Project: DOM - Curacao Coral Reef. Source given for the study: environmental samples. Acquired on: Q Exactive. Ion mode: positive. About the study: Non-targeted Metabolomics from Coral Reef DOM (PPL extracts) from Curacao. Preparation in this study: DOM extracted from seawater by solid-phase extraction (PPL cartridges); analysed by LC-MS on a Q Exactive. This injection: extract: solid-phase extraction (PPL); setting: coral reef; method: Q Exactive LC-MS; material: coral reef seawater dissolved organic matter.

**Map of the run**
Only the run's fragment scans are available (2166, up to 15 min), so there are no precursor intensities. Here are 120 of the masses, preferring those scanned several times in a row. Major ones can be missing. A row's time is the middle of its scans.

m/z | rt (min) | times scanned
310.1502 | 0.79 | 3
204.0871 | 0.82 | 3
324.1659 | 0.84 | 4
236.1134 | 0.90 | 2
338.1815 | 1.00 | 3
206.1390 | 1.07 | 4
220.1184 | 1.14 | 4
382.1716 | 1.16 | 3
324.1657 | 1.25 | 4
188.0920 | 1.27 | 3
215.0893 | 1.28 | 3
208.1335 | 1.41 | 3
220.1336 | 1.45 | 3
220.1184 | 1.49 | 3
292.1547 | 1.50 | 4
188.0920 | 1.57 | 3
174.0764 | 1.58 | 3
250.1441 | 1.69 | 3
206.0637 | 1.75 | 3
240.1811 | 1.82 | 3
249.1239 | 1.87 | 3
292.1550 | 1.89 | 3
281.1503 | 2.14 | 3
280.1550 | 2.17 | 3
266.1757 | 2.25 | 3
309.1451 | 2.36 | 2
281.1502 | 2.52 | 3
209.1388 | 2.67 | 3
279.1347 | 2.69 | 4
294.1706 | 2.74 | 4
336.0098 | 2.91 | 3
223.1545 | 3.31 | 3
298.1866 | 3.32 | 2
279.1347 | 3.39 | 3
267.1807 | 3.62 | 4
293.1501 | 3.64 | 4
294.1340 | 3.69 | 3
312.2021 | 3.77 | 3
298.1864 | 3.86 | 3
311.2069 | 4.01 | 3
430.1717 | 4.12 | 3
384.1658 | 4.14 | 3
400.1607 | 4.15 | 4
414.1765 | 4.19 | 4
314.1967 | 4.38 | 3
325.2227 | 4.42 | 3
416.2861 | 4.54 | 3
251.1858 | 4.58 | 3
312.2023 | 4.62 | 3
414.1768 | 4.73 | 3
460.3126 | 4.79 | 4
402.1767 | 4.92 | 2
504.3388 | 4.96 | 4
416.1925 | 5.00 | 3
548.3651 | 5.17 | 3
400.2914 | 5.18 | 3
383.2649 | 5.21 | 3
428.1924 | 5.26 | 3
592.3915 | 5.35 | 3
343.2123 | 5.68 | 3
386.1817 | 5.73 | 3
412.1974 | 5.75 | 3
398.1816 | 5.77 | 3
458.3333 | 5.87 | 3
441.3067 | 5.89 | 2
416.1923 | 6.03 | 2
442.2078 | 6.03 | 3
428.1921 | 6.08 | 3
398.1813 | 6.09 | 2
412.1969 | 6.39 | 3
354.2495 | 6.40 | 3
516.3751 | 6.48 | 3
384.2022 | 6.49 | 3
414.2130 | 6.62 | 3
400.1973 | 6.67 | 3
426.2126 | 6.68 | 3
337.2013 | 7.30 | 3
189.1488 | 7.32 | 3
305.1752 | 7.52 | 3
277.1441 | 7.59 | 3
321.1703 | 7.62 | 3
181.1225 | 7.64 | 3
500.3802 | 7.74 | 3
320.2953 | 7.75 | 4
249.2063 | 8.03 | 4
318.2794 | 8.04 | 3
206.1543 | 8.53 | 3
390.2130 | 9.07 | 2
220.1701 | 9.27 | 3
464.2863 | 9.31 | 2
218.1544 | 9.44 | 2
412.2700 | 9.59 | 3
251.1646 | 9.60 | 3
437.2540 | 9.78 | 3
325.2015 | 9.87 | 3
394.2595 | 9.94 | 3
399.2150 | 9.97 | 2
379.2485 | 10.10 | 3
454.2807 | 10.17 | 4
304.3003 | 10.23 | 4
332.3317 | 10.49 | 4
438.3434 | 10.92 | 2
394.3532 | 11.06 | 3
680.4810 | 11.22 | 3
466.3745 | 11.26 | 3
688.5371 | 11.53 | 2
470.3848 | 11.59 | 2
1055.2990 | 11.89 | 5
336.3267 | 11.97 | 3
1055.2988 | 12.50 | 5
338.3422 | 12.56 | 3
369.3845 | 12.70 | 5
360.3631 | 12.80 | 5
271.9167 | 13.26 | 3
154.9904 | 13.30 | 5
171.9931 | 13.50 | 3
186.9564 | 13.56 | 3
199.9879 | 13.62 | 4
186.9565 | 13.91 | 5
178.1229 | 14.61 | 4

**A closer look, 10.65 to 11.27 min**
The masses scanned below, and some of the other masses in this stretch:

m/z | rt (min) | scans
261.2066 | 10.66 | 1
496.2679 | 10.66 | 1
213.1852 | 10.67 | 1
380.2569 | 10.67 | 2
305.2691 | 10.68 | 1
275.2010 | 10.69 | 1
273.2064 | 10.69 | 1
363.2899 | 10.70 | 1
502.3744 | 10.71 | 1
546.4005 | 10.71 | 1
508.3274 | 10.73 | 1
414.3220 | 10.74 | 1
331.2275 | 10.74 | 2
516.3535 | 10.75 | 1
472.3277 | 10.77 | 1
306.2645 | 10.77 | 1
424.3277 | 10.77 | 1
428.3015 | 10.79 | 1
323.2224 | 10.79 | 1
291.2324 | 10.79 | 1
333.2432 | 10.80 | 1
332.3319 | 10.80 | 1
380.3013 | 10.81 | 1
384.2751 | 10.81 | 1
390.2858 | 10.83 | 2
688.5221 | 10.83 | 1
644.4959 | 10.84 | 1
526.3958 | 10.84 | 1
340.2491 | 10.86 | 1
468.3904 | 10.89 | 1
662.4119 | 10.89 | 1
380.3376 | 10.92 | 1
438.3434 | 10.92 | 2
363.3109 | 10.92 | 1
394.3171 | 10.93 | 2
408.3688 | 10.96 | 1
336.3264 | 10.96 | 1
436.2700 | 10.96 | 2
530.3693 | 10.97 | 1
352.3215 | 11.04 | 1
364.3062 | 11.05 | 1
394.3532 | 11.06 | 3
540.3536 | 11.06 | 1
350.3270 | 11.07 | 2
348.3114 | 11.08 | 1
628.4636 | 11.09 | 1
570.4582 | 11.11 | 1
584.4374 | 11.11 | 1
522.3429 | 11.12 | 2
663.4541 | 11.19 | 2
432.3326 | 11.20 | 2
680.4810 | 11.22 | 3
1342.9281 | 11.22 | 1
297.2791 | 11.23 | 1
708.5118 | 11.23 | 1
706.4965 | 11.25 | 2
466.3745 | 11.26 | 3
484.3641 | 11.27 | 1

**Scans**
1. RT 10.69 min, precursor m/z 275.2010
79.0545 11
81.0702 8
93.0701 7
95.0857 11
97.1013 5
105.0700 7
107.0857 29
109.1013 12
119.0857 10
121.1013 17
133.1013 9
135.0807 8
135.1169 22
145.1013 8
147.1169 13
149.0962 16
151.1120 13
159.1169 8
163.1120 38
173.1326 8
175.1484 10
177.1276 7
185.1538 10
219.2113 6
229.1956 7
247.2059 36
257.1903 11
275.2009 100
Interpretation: Composition C18H27O2+; not identified further. (p = 1.00).
Peaks:
  275.2009 = C18H27O2+ (precursor)
  257.1903 = C18H25O+ loss of H2O
  247.2059 = C17H27O+ loss of CO
  229.1956 = C17H25+ loss of CH2O2
  219.2113 = C16H27+ loss of C2O2
  185.1538 = C11H21O2+ loss of C7H6
  177.1276 = C12H17O+ loss of C6H10O
  175.1484 = C13H19+
  173.1326 = C13H17+
  163.1120 = C11H15O+
  159.1169 = C12H15+
  151.1120 = C10H15O+
  149.0962 = C10H13O+
  147.1169 = C11H15+
  145.1013 = C11H13+
  135.1169 = C10H15+
  135.0807 = C9H11O+
  133.1013 = C10H13+
  121.1013 = C9H13+
  119.0857 = C9H11+
  109.1013 = C8H13+
  107.0857 = C8H11+
  105.0700 = C8H9+
  97.1013 = C7H13+
  95.0857 = C7H11+
  93.0701 = C7H9+
  81.0702 = C6H9+
  79.0545 = C6H7+

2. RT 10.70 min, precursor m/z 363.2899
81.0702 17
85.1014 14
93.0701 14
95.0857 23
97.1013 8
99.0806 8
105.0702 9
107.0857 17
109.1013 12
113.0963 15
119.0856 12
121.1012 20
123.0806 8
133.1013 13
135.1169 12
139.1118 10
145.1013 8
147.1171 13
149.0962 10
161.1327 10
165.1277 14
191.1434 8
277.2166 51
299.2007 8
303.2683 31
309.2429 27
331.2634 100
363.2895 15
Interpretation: Composition C23H39O3+; not identified further. (p = 0.98).
Peaks:
  363.2895 = C23H39O3+ (precursor)
  331.2634 = C22H35O2+ loss of CH4O
  309.2429 = C19H33O3+ loss of C4H6
  303.2683 = C21H35O+ loss of C2H4O2
  277.2166 = C18H29O2+ loss of C5H10O
  191.1434 = C13H19O+
  165.1277 = C11H17O+
  161.1327 = C12H17+
  149.0962 = C10H13O+
  147.1171 = C11H15+
  145.1013 = C11H13+
  139.1118 = C9H15O+
  135.1169 = C10H15+
  133.1013 = C10H13+
  123.0806 = C8H11O+
  121.1012 = C9H13+
  119.0856 = C9H11+
  113.0963 = C7H13O+
  109.1013 = C8H13+
  107.0857 = C8H11+
  105.0702 = C8H9+
  99.0806 = C6H11O+
  97.1013 = C7H13+
  95.0857 = C7H11+
  93.0701 = C7H9+
  85.1014 = C6H13+
  81.0702 = C6H9+

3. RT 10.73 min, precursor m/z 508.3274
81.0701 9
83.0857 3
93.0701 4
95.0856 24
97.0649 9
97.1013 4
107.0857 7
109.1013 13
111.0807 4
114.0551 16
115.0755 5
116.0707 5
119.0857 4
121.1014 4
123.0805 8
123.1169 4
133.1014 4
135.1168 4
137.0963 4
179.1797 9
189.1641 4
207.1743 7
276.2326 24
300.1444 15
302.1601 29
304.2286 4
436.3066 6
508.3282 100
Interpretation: [M+H-H2O]+ of C28H47NO8; a weak lead is Tumonoic Acid B, CCCCCCCC=C(C)C(O)C(C)C(=O)N1CCCC1C(=O)OC(C(=O)OC(C)C(=O)O)C(C)CC or something close to it. (p = 0.50). Likely class: Peptidomimetics.
Peaks:
  508.3282 = C28H46NO7+ (precursor)
  436.3066 = C25H42NO5+ loss of C3H4O2
  302.1601 = C14H24NO6+
  300.1444 = C14H22NO6+
  276.2326 = C18H30NO+
  207.1743 = C14H23O+
  189.1641 = C14H21+
  179.1797 = C13H23+
  137.0963 = C9H13O+
  135.1168 = C10H15+
  133.1014 = C10H13+
  123.1169 = C9H15+
  123.0805 = C8H11O+
  121.1014 = C9H13+
  119.0857 = C9H11+
  116.0707 = C5H10NO2+
  115.0755 = C6H11O2+
  114.0551 = C5H8NO2+
  111.0807 = C7H11O+
  109.1013 = C8H13+
  107.0857 = C8H11+
  97.1013 = C7H13+
  97.0649 = C6H9O+
  95.0856 = C7H11+
  93.0701 = C7H9+
  83.0857 = C6H11+
  81.0701 = C6H9+
Possible structures for C28H47NO8 [M+H-H2O]+ (probability):
  Tumonoic Acid B, CCCCCCCC=C(C)C(O)C(C)C(=O)N1CCCC1C(=O)OC(C(=O)OC(C)C(=O)O)C(C)CC (11%)
  not listed (89%)

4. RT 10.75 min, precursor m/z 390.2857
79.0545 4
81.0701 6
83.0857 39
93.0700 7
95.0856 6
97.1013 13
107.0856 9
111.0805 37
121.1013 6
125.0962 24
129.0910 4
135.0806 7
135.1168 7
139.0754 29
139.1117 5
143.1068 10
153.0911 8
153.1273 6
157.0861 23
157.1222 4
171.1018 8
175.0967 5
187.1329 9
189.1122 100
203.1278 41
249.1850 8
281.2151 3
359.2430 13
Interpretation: Likely formula C20H36O6 ([M+NH4]+, ion C20H40NO6+). (p = 0.90).
Peaks:
  359.2430 = C19H35O6+ loss of CH5N
  203.1278 = C10H19O4+
  189.1122 = C9H17O4+
  187.1329 = C10H19O3+
  175.0967 = C8H15O4+
  171.1018 = C9H15O3+
  157.1222 = C9H17O2+
  157.0861 = C8H13O3+
  153.1273 = C10H17O+
  153.0911 = C9H13O2+
  143.1068 = C8H15O2+
  139.1117 = C9H15O+
  139.0754 = C8H11O2+
  135.1168 = C10H15+
  135.0806 = C9H11O+
  125.0962 = C8H13O+
  121.1013 = C9H13+
  111.0805 = C7H11O+
  107.0856 = C8H11+
  97.1013 = C7H13+
  95.0856 = C7H11+
  93.0700 = C7H9+
  83.0857 = C6H11+
  81.0701 = C6H9+

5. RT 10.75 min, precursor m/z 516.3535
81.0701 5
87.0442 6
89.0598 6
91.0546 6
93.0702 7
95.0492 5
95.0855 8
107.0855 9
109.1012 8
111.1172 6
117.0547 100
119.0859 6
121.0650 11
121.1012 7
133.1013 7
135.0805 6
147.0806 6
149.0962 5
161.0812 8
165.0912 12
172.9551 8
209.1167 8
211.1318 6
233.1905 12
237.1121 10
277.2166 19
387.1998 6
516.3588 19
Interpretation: Likely formula C27H46O8 ([M+NH4]+, ion C27H50NO8+). (p = 0.96).
Peaks:
  516.3588 = C27H50NO8+ (precursor)
  277.2166 = C18H29O2+
  237.1121 = C13H17O4+
  233.1905 = C16H25O+
  209.1167 = C12H17O3+
  165.0912 = C10H13O2+
  161.0812 = C7H13O4+
  149.0962 = C10H13O+
  147.0806 = C10H11O+
  135.0805 = C9H11O+
  133.1013 = C10H13+
  121.1012 = C9H13+
  121.0650 = C8H9O+
  119.0859 = C9H11+
  117.0547 = C5H9O3+
  111.1172 = C8H15+
  109.1012 = C8H13+
  107.0855 = C8H11+
  95.0855 = C7H11+
  95.0492 = C6H7O+
  93.0702 = C7H9+
  91.0546 = C7H7+
  87.0442 = C4H7O2+
  81.0701 = C6H9+

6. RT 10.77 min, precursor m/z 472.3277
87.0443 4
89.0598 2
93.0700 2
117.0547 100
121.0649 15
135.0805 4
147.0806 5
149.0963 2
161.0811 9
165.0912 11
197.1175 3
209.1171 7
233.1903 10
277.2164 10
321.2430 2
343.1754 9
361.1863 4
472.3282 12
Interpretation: Likely formula C25H42O7 ([M+NH4]+, ion C25H46NO7+). (p = 0.99). Likely class: Benzene and substituted derivatives.
Peaks:
  472.3282 = C25H46NO7+ (precursor)
  343.1754 = C17H27O7+
  277.2164 = C18H29O2+
  233.1903 = C16H25O+
  209.1171 = C12H17O3+
  165.0912 = C10H13O2+
  161.0811 = C7H13O4+
  147.0806 = C10H11O+
  121.0649 = C8H9O+
  117.0547 = C5H9O3+
  87.0443 = C4H7O2+
Possible structures for C25H42O7 [M+NH4]+ (probability):
  COC(=O)COCCOCCOCCOCCOc1ccc(C(C)(C)CC(C)(C)C)cc1 (in silico) (21%)
  CCCCCCCCc1ccc(OCCOCCOCCOCCOCC(=O)OC)cc1 (4%)
  not listed (75%)

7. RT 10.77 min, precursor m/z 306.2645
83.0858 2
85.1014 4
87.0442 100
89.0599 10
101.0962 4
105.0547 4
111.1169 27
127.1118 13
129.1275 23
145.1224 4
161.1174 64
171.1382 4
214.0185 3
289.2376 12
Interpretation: Likely formula C16H32O4 ([M+NH4]+, ion C16H36NO4+). (p = 0.88).
Peaks:
  289.2376 = C16H33O4+ loss of NH3
  161.1174 = C8H17O3+
  145.1224 = C8H17O2+
  129.1275 = C8H17O+
  127.1118 = C8H15O+
  111.1169 = C8H15+
  101.0962 = C6H13O+
  87.0442 = C4H7O2+

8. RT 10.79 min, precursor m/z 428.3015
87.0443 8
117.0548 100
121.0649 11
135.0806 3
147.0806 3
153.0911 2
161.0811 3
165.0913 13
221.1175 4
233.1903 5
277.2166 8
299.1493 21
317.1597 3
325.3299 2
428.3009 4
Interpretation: Likely formula C23H38O6 ([M+NH4]+, ion C23H42NO6+). (p = 0.99). Likely class: Benzene and substituted derivatives.
Peaks:
  428.3009 = C23H42NO6+ (precursor)
  299.1493 = C15H23O6+
  277.2166 = C18H29O2+
  233.1903 = C16H25O+
  165.0913 = C10H13O2+
  121.0649 = C8H9O+
  117.0548 = C5H9O3+
  87.0443 = C4H7O2+
Possible structures for C23H38O6 [M+NH4]+ (probability):
  COC(=O)COCCOCCOCCOc1ccc(C(C)(C)CC(C)(C)C)cc1 (in silico) (20%)
  CCCCCCCCc1ccc(OCCOCCOCCOCC(=O)OC)cc1 (4%)
  not listed (76%)

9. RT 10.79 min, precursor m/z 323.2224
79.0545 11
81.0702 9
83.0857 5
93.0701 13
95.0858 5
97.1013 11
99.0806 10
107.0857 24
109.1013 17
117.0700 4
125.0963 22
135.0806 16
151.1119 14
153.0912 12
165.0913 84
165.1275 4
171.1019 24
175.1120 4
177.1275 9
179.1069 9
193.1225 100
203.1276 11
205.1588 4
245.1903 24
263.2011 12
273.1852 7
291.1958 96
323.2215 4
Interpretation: Likely formula C19H30O4 ([M+H]+, ion C19H31O4+). (p = 0.97).
Peaks:
  323.2215 = C19H31O4+ (precursor)
  291.1958 = C18H27O3+ loss of CH4O
  273.1852 = C18H25O2+
  263.2011 = C17H27O2+ loss of C2H4O2
  245.1903 = C17H25O+ loss of C2H6O3
  205.1588 = C14H21O+
  203.1276 = C10H19O4+
  193.1225 = C12H17O2+
  179.1069 = C11H15O2+
  177.1275 = C12H17O+
  171.1019 = C9H15O3+
  165.1275 = C11H17O+
  165.0913 = C10H13O2+
  153.0912 = C9H13O2+
  151.1119 = C10H15O+
  135.0806 = C9H11O+
  125.0963 = C8H13O+
  109.1013 = C8H13+
  107.0857 = C8H11+
  99.0806 = C6H11O+
  97.1013 = C7H13+
  95.0858 = C7H11+
  93.0701 = C7H9+
  83.0857 = C6H11+
  81.0702 = C6H9+
  79.0545 = C6H7+

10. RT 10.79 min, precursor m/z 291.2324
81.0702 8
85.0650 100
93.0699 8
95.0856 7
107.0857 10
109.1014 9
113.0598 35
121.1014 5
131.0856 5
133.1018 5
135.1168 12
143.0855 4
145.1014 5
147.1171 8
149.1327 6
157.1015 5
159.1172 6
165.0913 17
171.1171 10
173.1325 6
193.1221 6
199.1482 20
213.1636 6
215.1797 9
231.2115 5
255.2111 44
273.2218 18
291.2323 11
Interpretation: Composition C19H31O2+; not identified further. (p = 1.00).
Peaks:
  291.2323 = C19H31O2+ (precursor)
  273.2218 = C19H29O+ loss of H2O
  255.2111 = C19H27+ loss of 2 H2O
  231.2115 = C17H27+ loss of C2H4O2
  215.1797 = C16H23+ loss of C3H8O2
  213.1636 = C16H21+
  193.1221 = C12H17O2+ loss of C7H14
  173.1325 = C13H17+
  165.0913 = C10H13O2+
  159.1172 = C12H15+
  157.1015 = C12H13+
  149.1327 = C11H17+
  147.1171 = C11H15+
  145.1014 = C11H13+
  143.0855 = C11H11+
  135.1168 = C10H15+
  133.1018 = C10H13+
  131.0856 = C10H11+
  121.1014 = C9H13+
  113.0598 = C6H9O2+
  109.1014 = C8H13+
  107.0857 = C8H11+
  95.0856 = C7H11+
  93.0699 = C7H9+
  85.0650 = C5H9O+
  81.0702 = C6H9+

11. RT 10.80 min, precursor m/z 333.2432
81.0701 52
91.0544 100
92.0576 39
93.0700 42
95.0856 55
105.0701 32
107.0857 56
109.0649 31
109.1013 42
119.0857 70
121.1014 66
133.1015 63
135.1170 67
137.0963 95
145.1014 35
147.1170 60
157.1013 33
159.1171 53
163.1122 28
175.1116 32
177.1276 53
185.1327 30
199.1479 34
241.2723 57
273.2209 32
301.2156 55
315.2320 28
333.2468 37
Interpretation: Composition C21H33O3+; not identified further. (p = 1.00).
Peaks:
  333.2468 = C21H33O3+ (precursor)
  315.2320 = C21H31O2+ loss of H2O
  301.2156 = C20H29O2+ loss of CH4O
  273.2209 = C19H29O+ loss of C2H4O2
  199.1479 = C15H19+
  185.1327 = C14H17+
  177.1276 = C12H17O+
  175.1116 = C12H15O+
  163.1122 = C11H15O+
  159.1171 = C12H15+
  157.1013 = C12H13+
  147.1170 = C11H15+
  145.1014 = C11H13+
  137.0963 = C9H13O+
  135.1170 = C10H15+
  133.1015 = C10H13+
  121.1014 = C9H13+
  119.0857 = C9H11+
  109.1013 = C8H13+
  109.0649 = C7H9O+
  107.0857 = C8H11+
  105.0701 = C8H9+
  95.0856 = C7H11+
  93.0700 = C7H9+
  91.0544 = C7H7+
  81.0701 = C6H9+
Possible structures for C21H32O3 [M+H]+ (probability):
  5beta-dihydrodeoxycorticosterone, CC12CCC(=O)CC1CCC1C2CCC2(C)C(C(=O)CO)CCC12 (11%)
  Alfaxalone, CC(=O)C1CCC2C3CCC4CC(O)CCC4(C)C3C(=O)CC12C (3%)
  not listed (86%)

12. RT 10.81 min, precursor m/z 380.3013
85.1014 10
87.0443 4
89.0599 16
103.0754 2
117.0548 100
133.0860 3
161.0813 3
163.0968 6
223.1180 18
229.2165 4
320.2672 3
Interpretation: Likely formula C19H38O6 ([M+NH4]+, ion C19H42NO6+). (p = 0.99).
Peaks:
  229.2165 = C14H29O2+
  223.1180 = C9H19O6+
  163.0968 = C7H15O4+
  117.0548 = C5H9O3+
  89.0599 = C4H9O2+
  85.1014 = C6H13+
Possible structures for C19H38O6 [M+NH4]+ (probability):
  methyl 2-[2-[2-(2-decoxyethoxy)ethoxy]ethoxy]acetate, CCCCCCCCCCOCCOCCOCCOCC(=O)OC (46%)
  not listed (54%)

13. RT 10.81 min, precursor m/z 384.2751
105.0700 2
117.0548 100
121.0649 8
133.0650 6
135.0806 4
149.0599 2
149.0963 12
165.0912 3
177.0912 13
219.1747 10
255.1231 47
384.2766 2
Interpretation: Composition C21H38NO5+; not identified further. (p = 1.00). Likely class: Benzene and substituted derivatives.
Peaks:
  384.2766 = C21H38NO5+ (precursor)
  255.1231 = C13H19O5+
  219.1747 = C15H23O+
  177.0912 = C11H13O2+
  149.0963 = C10H13O+
  133.0650 = C9H9O+
  121.0649 = C8H9O+
  117.0548 = C5H9O3+

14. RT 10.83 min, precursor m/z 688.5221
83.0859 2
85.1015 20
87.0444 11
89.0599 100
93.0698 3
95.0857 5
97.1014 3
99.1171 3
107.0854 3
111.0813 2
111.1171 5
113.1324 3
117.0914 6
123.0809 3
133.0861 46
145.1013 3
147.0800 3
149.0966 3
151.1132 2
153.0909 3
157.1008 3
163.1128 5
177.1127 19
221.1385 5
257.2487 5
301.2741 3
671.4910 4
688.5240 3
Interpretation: Likely formula C34H70O12 ([M+NH4]+, ion C34H74NO12+). (p = 0.96). Likely class: Organooxygen compounds.
Peaks:
  688.5240 = C34H74NO12+ (precursor)
  257.2487 = C16H33O2+
  221.1385 = C10H21O5+
  177.1127 = C8H17O4+
  163.1128 = C11H15O+
  133.0861 = C6H13O3+
  117.0914 = C6H13O2+
  111.1171 = C8H15+
  95.0857 = C7H11+
  89.0599 = C4H9O2+
  87.0444 = C4H7O2+
  85.1015 = C6H13+
Possible structures for C34H70O12 [M+NH4]+ (probability):
  CCCCCCCCCCCCOCCOCCOCCOCCOCCOCCOCCOCCOCCOCCOCCO (46%)
  CCCCCCCCCCOCC(C)OCC(C)OCCOCCOCCOCCOCCOCCOCCOCCOCCO (in silico) (6%)
  not listed (48%)

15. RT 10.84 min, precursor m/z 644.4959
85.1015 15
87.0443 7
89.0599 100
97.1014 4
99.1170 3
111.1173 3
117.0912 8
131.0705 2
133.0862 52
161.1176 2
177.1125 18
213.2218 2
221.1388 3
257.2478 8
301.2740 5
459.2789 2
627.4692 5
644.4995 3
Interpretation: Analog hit: Polidocanol | CCCCCCCCCCCCOCCOCCOCCOCCOCCOCCOCCOCCOCCO | [M+NH4]+ | delta +44.0262 | +C2H4O. 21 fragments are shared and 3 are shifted. Ion C32H70NO11+, neutral C32H66O11. The link is tentative.
Peaks:
  644.4995 = C32H70NO11+ (precursor)
  627.4692 = C32H67O11+ loss of NH3
  301.2740 = C18H37O3+
  257.2478 = C16H33O2+
  221.1388 = C10H21O5+
  213.2218 = C14H29O+
  177.1125 = C8H17O4+
  161.1176 = C8H17O3+
  133.0862 = C6H13O3+
  131.0705 = C6H11O3+
  117.0912 = C6H13O2+
  111.1173 = C8H15+
  99.1170 = C7H15+
  97.1014 = C7H13+
  89.0599 = C4H9O2+
  87.0443 = C4H7O2+
  85.1015 = C6H13+

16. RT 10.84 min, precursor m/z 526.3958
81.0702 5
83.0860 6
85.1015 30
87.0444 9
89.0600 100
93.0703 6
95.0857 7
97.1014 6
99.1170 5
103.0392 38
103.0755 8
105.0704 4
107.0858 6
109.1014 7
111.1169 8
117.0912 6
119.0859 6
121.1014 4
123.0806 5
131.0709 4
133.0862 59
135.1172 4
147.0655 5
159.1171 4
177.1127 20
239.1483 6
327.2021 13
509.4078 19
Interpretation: Likely formula C26H52O9 ([M+NH4]+, ion C26H56NO9+). (p = 0.94).
Peaks:
  327.2021 = C14H31O8+
  239.1483 = C10H23O6+
  177.1127 = C8H17O4+
  159.1171 = C12H15+
  147.0655 = C6H11O4+
  133.0862 = C6H13O3+
  131.0709 = C6H11O3+
  123.0806 = C8H11O+
  121.1014 = C9H13+
  119.0859 = C9H11+
  117.0912 = C6H13O2+
  111.1169 = C8H15+
  109.1014 = C8H13+
  107.0858 = C8H11+
  105.0704 = C8H9+
  103.0755 = C5H11O2+
  103.0392 = C4H7O3+
  99.1170 = C7H15+
  97.1014 = C7H13+
  95.0857 = C7H11+
  93.0703 = C7H9+
  89.0600 = C4H9O2+
  87.0444 = C4H7O2+
  85.1015 = C6H13+
  83.0860 = C6H11+
  81.0702 = C6H9+
Possible structures for C26H52O9 [M+NH4]+ (probability):
  CCCCCCCCCCCCOCCOCCOCCOCCOCCOCCOCC(=O)O (18%)
  not listed (82%)

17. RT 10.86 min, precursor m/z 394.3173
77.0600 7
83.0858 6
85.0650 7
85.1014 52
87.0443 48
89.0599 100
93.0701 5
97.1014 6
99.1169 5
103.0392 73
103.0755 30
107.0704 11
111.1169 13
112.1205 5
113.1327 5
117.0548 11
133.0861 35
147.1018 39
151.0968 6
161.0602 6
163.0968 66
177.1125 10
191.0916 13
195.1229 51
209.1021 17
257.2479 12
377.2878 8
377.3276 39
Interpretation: Likely formula C20H40O6 ([M+NH4]+, ion C20H44NO6+). (p = 0.92).
Peaks:
  257.2479 = C16H33O2+
  209.1021 = C8H17O6+
  195.1229 = C8H19O5+
  191.0916 = C8H15O5+
  177.1125 = C8H17O4+
  163.0968 = C7H15O4+
  151.0968 = C6H15O4+
  147.1018 = C7H15O3+
  133.0861 = C6H13O3+
  117.0548 = C5H9O3+
  113.1327 = C8H17+
  111.1169 = C8H15+
  107.0704 = C4H11O3+
  103.0755 = C5H11O2+
  103.0392 = C4H7O3+
  99.1169 = C7H15+
  97.1014 = C7H13+
  93.0701 = C7H9+
  89.0599 = C4H9O2+
  87.0443 = C4H7O2+
  85.1014 = C6H13+
  85.0650 = C5H9O+
  83.0858 = C6H11+
  77.0600 = C3H9O2+
Possible structures for C20H40O6 [M+NH4]+ (probability):
  2-[2-[2-(2-dodecoxyethoxy)ethoxy]ethoxy]acetic acid, CCCCCCCCCCCCOCCOCCOCCOCC(=O)O (37%)
  not listed (63%)

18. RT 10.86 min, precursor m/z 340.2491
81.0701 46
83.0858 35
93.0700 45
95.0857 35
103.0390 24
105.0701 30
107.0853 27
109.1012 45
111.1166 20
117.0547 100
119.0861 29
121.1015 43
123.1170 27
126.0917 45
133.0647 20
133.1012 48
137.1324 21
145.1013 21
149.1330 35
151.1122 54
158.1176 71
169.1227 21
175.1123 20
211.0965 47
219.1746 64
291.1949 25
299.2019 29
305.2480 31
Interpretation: Composition C19H34NO4+; not identified further. (p = 0.99).
Peaks:
  291.1949 = C18H27O3+
  219.1746 = C15H23O+
  211.0965 = C11H15O4+
  175.1123 = C12H15O+
  169.1227 = C10H17O2+
  158.1176 = C8H16NO2+
  151.1122 = C10H15O+
  149.1330 = C11H17+
  145.1013 = C11H13+
  137.1324 = C10H17+
  133.1012 = C10H13+
  133.0647 = C9H9O+
  123.1170 = C9H15+
  121.1015 = C9H13+
  119.0861 = C9H11+
  117.0547 = C5H9O3+
  111.1166 = C8H15+
  109.1012 = C8H13+
  107.0853 = C8H11+
  105.0701 = C8H9+
  103.0390 = C4H7O3+
  95.0857 = C7H11+
  93.0700 = C7H9+
  83.0858 = C6H11+
  81.0701 = C6H9+

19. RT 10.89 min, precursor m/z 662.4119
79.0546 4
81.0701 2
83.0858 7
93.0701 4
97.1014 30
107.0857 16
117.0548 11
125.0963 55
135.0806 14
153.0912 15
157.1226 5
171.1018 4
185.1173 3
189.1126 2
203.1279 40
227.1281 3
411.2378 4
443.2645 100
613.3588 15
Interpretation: Likely formula C33H56O12 ([M+NH4]+, ion C33H60NO12+). (p = 1.00).
Peaks:
  613.3588 = C32H53O11+
  443.2645 = C23H39O8+
  411.2378 = C22H35O7+
  203.1279 = C10H19O4+
  157.1226 = C9H17O2+
  153.0912 = C9H13O2+
  135.0806 = C9H11O+
  125.0963 = C8H13O+
  117.0548 = C5H9O3+
  107.0857 = C8H11+
  97.1014 = C7H13+
  83.0858 = C6H11+
Possible structures for C33H56O12 [M+NH4]+ (probability):
  COC(=O)CCCCCCCC(=O)OCC(COC(=O)CCCCCCCC(=O)OC)OC(=O)CCCCCCCC(=O)OC (in silico) (17%)
  not listed (83%)

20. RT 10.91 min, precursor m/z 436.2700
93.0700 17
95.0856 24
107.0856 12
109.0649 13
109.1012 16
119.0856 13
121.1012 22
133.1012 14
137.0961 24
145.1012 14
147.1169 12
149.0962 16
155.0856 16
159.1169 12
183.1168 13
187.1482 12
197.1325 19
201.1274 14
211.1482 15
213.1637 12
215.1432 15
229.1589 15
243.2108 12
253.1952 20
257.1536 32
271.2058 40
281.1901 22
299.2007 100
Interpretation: Likely formula C24H34O6 ([M+NH4]+, ion C24H38NO6+). (p = 0.99).
Peaks:
  299.2007 = C20H27O2+
  271.2058 = C19H27O+
  257.1536 = C17H21O2+
  253.1952 = C19H25+
  243.2108 = C18H27+
  229.1589 = C16H21O+
  215.1432 = C15H19O+
  213.1637 = C16H21+
  211.1482 = C16H19+
  201.1274 = C14H17O+
  197.1325 = C15H17+
  187.1482 = C14H19+
  183.1168 = C14H15+
  159.1169 = C12H15+
  155.0856 = C12H11+
  149.0962 = C10H13O+
  147.1169 = C11H15+
  145.1012 = C11H13+
  137.0961 = C9H13O+
  133.1012 = C10H13+
  121.1012 = C9H13+
  119.0856 = C9H11+
  109.1012 = C8H13+
  109.0649 = C7H9O+
  107.0856 = C8H11+
  95.0856 = C7H11+
  93.0700 = C7H9+

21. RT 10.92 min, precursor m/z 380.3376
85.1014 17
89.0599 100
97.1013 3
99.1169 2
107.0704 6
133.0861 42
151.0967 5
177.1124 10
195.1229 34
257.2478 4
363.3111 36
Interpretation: [M+NH4]+ of C20H42O5; probably 3,6,9,12-Tetraoxatetracosan-1-ol, CCCCCCCCCCCCOCCOCCOCCOCCO or a near isomer. (p = 0.83). Likely class: Organooxygen compounds.
Peaks:
  363.3111 = C20H43O5+ loss of NH3
  195.1229 = C8H19O5+
  151.0967 = C6H15O4+
  107.0704 = C4H11O3+
  85.1014 = C6H13+

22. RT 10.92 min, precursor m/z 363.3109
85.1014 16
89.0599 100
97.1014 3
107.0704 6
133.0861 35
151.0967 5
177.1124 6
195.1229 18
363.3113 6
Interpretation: Comes out with scan 21, and the two masses fit one molecule, C20H42O5, as [M+NH4]+ there and [M+H]+ here. The ion is then C20H43O5+.
Peaks:
  363.3113 = C20H43O5+ (precursor)
  195.1229 = C8H19O5+
  151.0967 = C6H15O4+
  107.0704 = C4H11O3+
  85.1014 = C6H13+

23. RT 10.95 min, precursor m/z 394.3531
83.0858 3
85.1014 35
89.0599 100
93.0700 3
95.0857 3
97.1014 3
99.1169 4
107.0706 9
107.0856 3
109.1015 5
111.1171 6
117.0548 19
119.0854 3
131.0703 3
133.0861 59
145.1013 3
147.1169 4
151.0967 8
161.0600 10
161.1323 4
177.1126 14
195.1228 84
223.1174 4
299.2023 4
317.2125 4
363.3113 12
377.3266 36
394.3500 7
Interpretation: Likely formula C21H44O5 ([M+NH4]+, ion C21H48NO5+). (p = 0.91). Likely class: Organooxygen compounds.
Peaks:
  394.3500 = C21H48NO5+ (precursor)
  377.3266 = C21H45O5+ loss of NH3
  363.3113 = C20H43O5+ loss of CH5N
  195.1228 = C8H19O5+
  151.0967 = C6H15O4+
  117.0548 = C5H9O3+
  111.1171 = C8H15+
  109.1015 = C8H13+
  107.0706 = C4H11O3+
  85.1014 = C6H13+
Possible structures for C21H44O5 [M+NH4]+ (probability):
  2-[2-[2-(2-tridecoxyethoxy)ethoxy]ethoxy]ethanol, CCCCCCCCCCCCCOCCOCCOCCOCCO (13%)
  2-[2-[2-(2-tridecan-7-yloxyethoxy)ethoxy]ethoxy]ethanol, CCCCCCC(CCCCCC)OCCOCCOCCOCCO (6%)
  CCCCCCCCCCCC(C)OCCOCCOCCOCCO (in silico) (4%)
  not listed (77%)

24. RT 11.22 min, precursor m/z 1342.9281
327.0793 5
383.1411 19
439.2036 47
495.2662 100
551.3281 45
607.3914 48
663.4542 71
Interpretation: Likely Tris(2,4-di-tert-butylphenyl)phosphate, CC(C)(C)c1ccc(OP(=O)(Oc2ccc(C(C)(C)C)cc2C(C)(C)C)Oc2ccc(C(C)(C)C)cc2C(C)(C)C)c(C(C)(C)C)c1 (C42H63O4P, [2M+NH4]+). This ion alone may not settle the call. (p = 0.74).
Peaks:
  495.2662 = C30H40O4P+
  439.2036 = C26H32O4P+
  383.1411 = C22H24O4P+
  327.0793 = C18H16O4P+

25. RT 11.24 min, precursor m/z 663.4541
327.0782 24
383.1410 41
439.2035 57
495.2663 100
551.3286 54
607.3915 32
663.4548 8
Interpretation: Appears at about the same time as scan 24, and together they fit one molecule, C42H63O4P, as [2M+NH4]+ there and [M+H]+ here. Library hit: Tris(2,4-di-tert-butylphenyl)phosphate; C42H63O4P; [M+H]+; CC(C)(C)c1ccc(OP(=O)(Oc2ccc(C(C)(C)C)cc2C(C)(C)C)Oc2ccc(C(C)(C)C)cc2C(C)(C)C)c(C(C)(C)C)c1. No standard was run, so an isomer is possible. Belongs to Organic acids and derivatives / Organic phosphoric acids and derivatives.
Peaks:
  663.4548 = C42H64O4P+ (precursor)
  607.3915 = C38H56O4P+ loss of C4H8
  551.3286 = C34H48O4P+
  495.2663 = C30H40O4P+
  439.2035 = C26H32O4P+
  383.1410 = C22H24O4P+

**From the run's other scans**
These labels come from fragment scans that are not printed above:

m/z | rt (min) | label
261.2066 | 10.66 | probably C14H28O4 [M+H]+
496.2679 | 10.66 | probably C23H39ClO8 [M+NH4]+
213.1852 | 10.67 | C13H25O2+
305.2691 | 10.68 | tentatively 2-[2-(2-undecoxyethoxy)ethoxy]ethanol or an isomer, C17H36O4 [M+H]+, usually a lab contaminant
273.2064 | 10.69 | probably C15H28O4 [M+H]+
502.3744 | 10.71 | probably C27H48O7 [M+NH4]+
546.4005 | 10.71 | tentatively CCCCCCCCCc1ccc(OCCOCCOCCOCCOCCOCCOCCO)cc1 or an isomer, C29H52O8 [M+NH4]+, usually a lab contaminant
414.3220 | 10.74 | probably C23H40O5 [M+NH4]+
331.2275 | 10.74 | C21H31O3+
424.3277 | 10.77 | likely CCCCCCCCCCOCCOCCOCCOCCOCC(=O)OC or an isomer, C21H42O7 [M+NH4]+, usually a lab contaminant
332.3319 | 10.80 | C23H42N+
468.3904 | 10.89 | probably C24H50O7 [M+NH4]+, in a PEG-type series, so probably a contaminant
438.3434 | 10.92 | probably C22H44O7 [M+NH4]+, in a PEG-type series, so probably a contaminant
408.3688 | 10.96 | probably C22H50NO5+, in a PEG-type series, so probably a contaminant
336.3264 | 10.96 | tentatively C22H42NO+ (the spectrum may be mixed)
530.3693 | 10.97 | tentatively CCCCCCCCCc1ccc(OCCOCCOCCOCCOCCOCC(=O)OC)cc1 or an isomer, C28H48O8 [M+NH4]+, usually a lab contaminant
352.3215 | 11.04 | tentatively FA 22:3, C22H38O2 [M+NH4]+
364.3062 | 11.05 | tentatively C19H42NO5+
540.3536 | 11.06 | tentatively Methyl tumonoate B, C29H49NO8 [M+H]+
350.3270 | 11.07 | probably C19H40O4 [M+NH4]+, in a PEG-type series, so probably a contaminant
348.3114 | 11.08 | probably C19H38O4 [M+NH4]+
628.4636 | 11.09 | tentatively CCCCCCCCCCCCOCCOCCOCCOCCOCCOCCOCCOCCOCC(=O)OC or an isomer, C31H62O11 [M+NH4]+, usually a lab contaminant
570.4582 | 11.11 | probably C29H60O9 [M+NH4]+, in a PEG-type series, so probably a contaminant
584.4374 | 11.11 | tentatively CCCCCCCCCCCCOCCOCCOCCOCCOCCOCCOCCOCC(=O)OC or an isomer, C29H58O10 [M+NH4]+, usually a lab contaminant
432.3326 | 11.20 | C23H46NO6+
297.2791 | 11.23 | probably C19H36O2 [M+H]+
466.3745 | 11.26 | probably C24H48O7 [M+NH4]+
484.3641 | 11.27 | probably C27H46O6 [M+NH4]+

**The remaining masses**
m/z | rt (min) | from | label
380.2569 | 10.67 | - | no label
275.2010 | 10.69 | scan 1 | C18H27O2+
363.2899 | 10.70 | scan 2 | C23H39O3+
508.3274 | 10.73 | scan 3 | tentatively Tumonoic Acid B or an isomer, C28H47NO8 [M+H-H2O]+
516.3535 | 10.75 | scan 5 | probably C27H46O8 [M+NH4]+, in a PEG-type series, so probably a contaminant
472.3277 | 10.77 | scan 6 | probably C25H42O7 [M+NH4]+, in a PEG-type series, so probably a contaminant
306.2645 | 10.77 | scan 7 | probably C16H32O4 [M+NH4]+, in a PEG-type series, so probably a contaminant
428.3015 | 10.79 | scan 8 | probably C23H38O6 [M+NH4]+, in a PEG-type series, so probably a contaminant
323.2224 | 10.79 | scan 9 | probably C19H30O4 [M+H]+
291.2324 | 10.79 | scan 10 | C19H31O2+
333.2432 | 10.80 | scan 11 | C21H33O3+
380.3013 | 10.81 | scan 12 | probably C19H38O6 [M+NH4]+
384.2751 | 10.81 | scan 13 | C21H38NO5+, in a PEG-type series, so probably a contaminant
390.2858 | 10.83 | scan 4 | probably C20H36O6 [M+NH4]+
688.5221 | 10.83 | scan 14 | probably C34H70O12 [M+NH4]+, in a PEG-type series, so probably a contaminant
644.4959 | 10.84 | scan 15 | probably C32H66O11 [M+NH4]+, in a PEG-type series, so probably a contaminant
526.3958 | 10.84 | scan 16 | probably C26H52O9 [M+NH4]+, in a PEG-type series, so probably a contaminant
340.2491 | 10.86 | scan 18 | C19H34NO4+, in a PEG-type series, so probably a contaminant
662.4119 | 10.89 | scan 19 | probably C33H56O12 [M+NH4]+
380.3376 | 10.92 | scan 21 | likely 3,6,9,12-Tetraoxatetracosan-1-ol or an isomer, C20H42O5 [M+NH4]+, usually a lab contaminant
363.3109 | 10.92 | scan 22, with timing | probably [M+H]+ of the molecule that gives 380.3376 (likely 3,6,9,12-Tetraoxatetracosan-1-ol or an isomer), usually a lab contaminant
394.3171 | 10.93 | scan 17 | probably C20H40O6 [M+NH4]+, in a PEG-type series, so probably a contaminant
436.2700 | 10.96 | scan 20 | probably C24H34O6 [M+NH4]+
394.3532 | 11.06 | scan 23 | probably C21H44O5 [M+NH4]+, in a PEG-type series, so probably a contaminant
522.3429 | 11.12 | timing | probably [M+H-H2O]+ of the molecule that gives 540.3536 (tentatively Methyl tumonoate B)
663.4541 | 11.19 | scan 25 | putatively Tris(2,4-di-tert-butylphenyl)phosphate, C42H63O4P [M+H]+, usually a lab contaminant
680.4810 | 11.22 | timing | probably [M+NH4]+ of the molecule that gives 663.4541 (putatively Tris(2,4-di-tert-butylphenyl)phosphate), usually a lab contaminant
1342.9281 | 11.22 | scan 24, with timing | probably [2M+NH4]+ of the molecule that gives 663.4541 (putatively Tris(2,4-di-tert-butylphenyl)phosphate), usually a lab contaminant
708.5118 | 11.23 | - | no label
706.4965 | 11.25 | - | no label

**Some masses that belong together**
- At 10.92 min, 2 masses probably come from one molecule, likely 3,6,9,12-Tetraoxatetracosan-1-ol or an isomer (C20H42O5), usually a lab contaminant: 380.3376 [M+NH4]+ and 363.3109 [M+H]+.
- At 11.06 min, 2 masses probably come from one molecule, tentatively Methyl tumonoate B (C29H49NO8): 540.3536 [M+H]+ and 522.3429 [M+H-H2O]+.
- At 11.19 min, 3 masses probably come from one molecule, putatively Tris(2,4-di-tert-butylphenyl)phosphate (C42H63O4P), usually a lab contaminant: 663.4541 [M+H]+, 680.4810 [M+NH4]+ and 1342.9281 [2M+NH4]+.